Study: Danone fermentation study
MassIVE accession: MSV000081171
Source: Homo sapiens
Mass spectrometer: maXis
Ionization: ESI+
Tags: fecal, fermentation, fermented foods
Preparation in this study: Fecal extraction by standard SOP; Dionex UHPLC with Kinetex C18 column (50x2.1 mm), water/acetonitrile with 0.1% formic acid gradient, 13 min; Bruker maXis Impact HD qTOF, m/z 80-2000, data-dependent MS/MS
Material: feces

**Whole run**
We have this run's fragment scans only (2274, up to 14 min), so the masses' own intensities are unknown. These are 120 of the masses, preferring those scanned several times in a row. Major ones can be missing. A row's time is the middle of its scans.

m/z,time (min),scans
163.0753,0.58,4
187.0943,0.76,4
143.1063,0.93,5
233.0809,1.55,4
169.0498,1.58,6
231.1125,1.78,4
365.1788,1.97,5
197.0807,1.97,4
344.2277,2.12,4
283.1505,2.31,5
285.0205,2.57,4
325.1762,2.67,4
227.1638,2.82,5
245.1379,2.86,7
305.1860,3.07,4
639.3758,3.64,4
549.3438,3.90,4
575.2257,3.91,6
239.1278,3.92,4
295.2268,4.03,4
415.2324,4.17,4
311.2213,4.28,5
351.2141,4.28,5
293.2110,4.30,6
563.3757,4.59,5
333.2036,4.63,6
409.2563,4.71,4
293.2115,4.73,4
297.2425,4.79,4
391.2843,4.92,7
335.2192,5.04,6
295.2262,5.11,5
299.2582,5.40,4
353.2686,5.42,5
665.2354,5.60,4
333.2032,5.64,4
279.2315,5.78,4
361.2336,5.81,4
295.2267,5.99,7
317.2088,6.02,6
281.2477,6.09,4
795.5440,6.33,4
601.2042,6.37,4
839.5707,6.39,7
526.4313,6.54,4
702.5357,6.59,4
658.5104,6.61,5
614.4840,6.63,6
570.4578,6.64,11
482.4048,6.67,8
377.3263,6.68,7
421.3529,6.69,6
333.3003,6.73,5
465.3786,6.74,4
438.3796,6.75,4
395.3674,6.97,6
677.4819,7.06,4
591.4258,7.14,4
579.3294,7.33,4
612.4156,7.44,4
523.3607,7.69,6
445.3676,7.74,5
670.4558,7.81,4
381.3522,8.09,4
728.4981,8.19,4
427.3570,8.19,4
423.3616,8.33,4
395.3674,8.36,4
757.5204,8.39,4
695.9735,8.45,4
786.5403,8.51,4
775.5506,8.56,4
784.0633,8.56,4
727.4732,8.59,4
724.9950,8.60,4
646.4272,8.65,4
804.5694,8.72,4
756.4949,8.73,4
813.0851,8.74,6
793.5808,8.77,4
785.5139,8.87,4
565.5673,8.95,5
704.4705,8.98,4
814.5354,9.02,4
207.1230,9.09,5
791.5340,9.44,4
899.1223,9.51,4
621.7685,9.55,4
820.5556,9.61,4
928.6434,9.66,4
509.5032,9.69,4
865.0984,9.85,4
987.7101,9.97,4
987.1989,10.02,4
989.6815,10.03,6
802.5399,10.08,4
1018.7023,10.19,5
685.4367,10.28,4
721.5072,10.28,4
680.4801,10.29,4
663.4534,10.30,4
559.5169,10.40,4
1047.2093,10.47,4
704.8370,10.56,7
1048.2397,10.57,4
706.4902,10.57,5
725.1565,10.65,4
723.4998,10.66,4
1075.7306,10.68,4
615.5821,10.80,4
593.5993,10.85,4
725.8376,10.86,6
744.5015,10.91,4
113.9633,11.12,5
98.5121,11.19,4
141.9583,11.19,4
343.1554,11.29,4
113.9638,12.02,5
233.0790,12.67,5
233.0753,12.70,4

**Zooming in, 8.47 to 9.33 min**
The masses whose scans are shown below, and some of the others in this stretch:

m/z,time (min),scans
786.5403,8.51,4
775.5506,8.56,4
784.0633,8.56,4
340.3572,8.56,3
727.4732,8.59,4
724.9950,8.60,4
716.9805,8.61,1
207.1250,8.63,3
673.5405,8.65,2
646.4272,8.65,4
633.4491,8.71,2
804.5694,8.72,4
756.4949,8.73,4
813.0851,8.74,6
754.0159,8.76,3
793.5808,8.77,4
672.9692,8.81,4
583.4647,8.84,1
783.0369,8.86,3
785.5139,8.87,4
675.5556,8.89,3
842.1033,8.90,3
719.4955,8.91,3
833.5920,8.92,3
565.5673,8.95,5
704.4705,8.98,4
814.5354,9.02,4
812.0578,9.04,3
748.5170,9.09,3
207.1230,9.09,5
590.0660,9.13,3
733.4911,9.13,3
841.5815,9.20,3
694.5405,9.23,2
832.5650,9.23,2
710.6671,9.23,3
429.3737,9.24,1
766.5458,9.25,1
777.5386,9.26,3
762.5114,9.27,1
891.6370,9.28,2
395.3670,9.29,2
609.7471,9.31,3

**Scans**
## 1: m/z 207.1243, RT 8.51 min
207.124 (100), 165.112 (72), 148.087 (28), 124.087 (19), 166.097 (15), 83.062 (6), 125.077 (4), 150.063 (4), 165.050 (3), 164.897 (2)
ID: Composition C10H15N4O+; not identified further. A better scan would help confirm this.

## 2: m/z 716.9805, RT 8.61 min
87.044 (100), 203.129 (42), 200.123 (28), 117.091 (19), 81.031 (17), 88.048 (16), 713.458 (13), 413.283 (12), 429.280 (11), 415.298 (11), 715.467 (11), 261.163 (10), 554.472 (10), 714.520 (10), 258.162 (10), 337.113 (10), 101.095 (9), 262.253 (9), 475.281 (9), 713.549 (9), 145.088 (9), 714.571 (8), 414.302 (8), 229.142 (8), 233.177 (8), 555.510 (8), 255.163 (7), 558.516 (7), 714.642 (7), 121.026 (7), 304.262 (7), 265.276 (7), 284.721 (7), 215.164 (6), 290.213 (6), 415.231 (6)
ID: Fragments with one fitting formula: 117.091 C6H13O2+, 87.044 C4H7O2+.

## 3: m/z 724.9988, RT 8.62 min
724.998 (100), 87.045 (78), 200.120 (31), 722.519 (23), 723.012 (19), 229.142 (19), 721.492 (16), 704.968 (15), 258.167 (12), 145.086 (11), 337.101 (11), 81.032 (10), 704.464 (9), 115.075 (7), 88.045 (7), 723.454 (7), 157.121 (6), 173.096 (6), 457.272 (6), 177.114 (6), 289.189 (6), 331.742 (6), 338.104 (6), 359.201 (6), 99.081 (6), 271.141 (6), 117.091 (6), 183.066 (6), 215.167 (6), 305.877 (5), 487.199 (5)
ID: Fragments with one fitting formula: 145.086 C7H13O3+, 117.091 C6H13O2+, 115.075 C6H11O2+, 99.081 C6H11O+, 87.045 C4H7O2+.

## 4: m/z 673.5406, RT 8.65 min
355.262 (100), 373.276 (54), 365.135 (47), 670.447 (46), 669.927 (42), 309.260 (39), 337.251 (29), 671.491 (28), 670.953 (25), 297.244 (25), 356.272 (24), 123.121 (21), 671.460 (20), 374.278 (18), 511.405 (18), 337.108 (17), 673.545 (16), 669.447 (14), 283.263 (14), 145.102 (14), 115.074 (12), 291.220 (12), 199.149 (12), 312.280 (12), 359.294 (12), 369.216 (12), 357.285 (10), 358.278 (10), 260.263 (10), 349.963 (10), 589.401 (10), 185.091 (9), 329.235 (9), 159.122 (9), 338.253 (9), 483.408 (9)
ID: Tentatively CCCCCCCCC=CCCCCCCCC(=O)OC1CCC2(C)C(C1)CC(O)C1C2CC(O)C2(C)C(C(C)CCC(=O)O)CCC12 or a related isomer (C42H72O6, [M+H]+).

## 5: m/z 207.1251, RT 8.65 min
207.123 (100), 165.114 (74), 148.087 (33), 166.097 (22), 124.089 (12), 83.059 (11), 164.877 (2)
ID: Likely formula C10H14N4O ([M+H]+, ion C10H15N4O+).
Assigned peaks:
  m/z 83.059 C4H7N2+
  m/z 148.087 C8H10N3+
  m/z 166.097 C8H12N3O+
  m/z 207.123 C10H15N4O+ precursor

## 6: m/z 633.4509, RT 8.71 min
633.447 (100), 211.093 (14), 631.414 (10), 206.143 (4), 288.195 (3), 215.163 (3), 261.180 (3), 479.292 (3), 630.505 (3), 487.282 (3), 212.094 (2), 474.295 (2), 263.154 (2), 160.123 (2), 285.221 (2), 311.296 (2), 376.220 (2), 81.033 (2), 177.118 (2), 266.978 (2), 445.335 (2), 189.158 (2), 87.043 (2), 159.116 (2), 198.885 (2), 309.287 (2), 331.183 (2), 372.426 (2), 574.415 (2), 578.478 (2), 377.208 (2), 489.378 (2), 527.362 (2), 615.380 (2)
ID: Best ion formula, uncertain: C39H62NaO5+. This ion alone may not settle the call.

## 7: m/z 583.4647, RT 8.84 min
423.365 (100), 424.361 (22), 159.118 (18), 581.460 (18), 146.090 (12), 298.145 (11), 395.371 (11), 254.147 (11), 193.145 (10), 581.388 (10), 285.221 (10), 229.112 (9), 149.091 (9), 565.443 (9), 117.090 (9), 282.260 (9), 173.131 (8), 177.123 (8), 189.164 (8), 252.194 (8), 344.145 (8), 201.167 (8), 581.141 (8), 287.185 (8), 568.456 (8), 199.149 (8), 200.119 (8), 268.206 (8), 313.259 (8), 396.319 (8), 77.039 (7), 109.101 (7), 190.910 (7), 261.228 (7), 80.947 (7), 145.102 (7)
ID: Fragments with one fitting formula: 109.101 C8H13+, 77.039 C6H5+.

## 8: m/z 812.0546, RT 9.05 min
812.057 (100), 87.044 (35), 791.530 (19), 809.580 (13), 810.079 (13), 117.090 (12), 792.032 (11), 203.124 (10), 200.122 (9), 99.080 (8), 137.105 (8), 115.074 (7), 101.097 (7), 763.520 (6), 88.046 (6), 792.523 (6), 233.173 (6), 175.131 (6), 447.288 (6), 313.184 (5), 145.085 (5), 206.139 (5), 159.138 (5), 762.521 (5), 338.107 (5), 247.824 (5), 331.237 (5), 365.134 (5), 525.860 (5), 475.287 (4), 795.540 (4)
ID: Fragments with one fitting formula: 159.138 C9H19O2+, 87.044 C4H7O2+.

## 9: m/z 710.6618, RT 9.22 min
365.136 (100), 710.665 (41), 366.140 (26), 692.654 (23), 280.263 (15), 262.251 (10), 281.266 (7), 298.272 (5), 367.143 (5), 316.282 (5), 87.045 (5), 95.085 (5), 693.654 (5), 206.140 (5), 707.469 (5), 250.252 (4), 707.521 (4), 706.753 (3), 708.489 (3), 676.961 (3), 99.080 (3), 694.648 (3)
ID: Composition C44H88NO5+; not identified further. A better scan would help confirm this.

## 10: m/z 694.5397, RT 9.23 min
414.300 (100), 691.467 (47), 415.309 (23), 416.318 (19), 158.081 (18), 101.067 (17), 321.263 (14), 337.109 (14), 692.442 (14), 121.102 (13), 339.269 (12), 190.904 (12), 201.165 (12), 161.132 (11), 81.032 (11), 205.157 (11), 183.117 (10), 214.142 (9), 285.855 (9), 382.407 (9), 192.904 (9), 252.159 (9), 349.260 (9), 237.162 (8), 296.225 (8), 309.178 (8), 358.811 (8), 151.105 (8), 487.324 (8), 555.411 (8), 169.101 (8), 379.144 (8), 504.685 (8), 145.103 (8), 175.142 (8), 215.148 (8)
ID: Best ion formula, uncertain: C44H72NO5+.
Assigned peaks:
  m/z 158.081 C7H12NO3+
  m/z 161.132 C12H17+
  m/z 169.101 C13H13+
  m/z 183.117 C14H15+
  m/z 252.159 C14H22NO3+
  m/z 321.263 C17H37O5+
  m/z 339.269 C24H35O+
  m/z 414.300 C26H40NO3+
  m/z 415.309 C26H41NO3+•

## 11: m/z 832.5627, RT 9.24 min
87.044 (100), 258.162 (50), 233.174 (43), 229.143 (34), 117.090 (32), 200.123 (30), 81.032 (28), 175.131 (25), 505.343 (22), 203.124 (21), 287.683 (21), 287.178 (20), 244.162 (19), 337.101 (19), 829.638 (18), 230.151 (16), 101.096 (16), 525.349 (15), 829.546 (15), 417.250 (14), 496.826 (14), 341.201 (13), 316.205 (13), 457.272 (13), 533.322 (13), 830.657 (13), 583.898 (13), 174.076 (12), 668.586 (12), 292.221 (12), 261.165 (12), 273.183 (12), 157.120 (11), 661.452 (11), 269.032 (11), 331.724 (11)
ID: Fragments with one fitting formula: 101.096 C6H13O+, 87.044 C4H7O2+.

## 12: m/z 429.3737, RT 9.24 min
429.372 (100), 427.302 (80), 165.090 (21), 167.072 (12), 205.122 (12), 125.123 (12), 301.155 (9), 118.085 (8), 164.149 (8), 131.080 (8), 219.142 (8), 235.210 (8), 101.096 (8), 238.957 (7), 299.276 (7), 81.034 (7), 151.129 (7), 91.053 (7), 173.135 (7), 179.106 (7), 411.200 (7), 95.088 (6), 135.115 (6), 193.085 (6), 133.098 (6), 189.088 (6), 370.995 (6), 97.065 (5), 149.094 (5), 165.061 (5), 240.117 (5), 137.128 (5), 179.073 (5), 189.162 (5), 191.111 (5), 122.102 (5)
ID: Composition C29H49O2+; not identified further. A better scan would help confirm this.

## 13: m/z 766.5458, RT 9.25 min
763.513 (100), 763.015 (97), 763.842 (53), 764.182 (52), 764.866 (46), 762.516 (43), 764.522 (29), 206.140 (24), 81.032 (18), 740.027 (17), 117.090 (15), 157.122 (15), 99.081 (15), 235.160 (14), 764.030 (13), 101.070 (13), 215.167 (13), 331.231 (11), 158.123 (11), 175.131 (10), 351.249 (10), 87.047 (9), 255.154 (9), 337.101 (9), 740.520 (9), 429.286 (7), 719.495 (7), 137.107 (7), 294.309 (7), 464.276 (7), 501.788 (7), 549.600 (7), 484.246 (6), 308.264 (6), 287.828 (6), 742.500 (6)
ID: Fragments with one fitting formula: 157.122 C9H17O2+, 137.107 C8H13N2+, 101.070 C4H9N2O+, 99.081 C6H11O+.

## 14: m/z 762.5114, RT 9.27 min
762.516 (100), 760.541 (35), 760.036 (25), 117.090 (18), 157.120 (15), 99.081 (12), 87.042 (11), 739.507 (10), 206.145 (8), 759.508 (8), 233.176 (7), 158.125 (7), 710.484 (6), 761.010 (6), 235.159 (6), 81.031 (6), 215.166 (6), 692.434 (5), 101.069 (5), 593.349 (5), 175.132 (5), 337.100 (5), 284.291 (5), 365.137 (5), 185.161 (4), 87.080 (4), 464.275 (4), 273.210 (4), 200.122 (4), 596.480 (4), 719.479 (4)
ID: Fragments with one fitting formula: 99.081 C6H11O+, 87.080 C5H11O+.

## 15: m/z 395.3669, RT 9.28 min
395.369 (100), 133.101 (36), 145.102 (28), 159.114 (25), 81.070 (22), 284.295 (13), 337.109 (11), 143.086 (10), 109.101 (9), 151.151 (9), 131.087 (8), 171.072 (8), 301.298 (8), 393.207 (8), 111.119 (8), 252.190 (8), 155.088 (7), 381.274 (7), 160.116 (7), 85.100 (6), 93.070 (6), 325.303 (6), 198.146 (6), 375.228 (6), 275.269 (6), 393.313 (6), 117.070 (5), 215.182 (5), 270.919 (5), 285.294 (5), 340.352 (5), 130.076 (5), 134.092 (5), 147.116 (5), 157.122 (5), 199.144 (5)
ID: Composition C29H47+; not identified further.

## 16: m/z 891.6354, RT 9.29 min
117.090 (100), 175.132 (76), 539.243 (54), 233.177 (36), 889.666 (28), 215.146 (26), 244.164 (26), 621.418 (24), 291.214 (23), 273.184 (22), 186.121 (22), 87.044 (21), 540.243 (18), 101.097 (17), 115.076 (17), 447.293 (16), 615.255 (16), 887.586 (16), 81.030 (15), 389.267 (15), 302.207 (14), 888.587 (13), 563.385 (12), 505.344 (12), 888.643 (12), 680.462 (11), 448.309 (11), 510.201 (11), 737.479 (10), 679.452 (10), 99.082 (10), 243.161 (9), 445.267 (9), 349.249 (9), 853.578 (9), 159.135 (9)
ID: Fragments with one fitting formula: 115.076 C6H11O2+, 101.097 C6H13O+, 87.044 C4H7O2+.

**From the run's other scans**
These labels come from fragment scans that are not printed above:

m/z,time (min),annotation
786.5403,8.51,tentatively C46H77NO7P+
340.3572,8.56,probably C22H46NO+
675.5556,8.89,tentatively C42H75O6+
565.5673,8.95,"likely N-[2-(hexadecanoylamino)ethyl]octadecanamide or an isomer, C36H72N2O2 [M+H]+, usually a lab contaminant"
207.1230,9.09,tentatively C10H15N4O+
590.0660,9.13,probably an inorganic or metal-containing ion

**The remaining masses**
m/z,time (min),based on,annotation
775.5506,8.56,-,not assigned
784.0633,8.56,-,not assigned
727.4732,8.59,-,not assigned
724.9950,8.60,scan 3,not assigned
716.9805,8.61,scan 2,not assigned
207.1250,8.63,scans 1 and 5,probably C10H14N4O [M+H]+
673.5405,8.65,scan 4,"tentatively CCCCCCCCC=CCCCCCCCC(=O)OC1CCC2(C)C(C1)CC(O)C1C2CC(O)C2(C)C(C(C)CCC(=O)O)CCC12 or an isomer, C42H72O6 [M+H]+"
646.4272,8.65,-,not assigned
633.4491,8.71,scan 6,tentatively C39H62NaO5+
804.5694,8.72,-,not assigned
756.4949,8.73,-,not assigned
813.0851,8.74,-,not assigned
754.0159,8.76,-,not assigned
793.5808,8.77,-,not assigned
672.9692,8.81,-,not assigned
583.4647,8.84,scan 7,not assigned
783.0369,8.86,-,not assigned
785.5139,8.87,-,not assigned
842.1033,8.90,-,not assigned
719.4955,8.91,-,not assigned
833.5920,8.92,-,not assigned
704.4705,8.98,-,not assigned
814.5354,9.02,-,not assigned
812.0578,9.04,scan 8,not assigned
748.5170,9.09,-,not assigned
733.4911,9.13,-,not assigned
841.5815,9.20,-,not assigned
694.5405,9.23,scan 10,tentatively C44H72NO5+
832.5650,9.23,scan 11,not assigned
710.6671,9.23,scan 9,probably C44H88NO5+
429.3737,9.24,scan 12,probably C29H49O2+
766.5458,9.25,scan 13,not assigned
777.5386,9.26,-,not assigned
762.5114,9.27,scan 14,not assigned
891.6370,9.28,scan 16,not assigned
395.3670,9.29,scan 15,probably C29H47+
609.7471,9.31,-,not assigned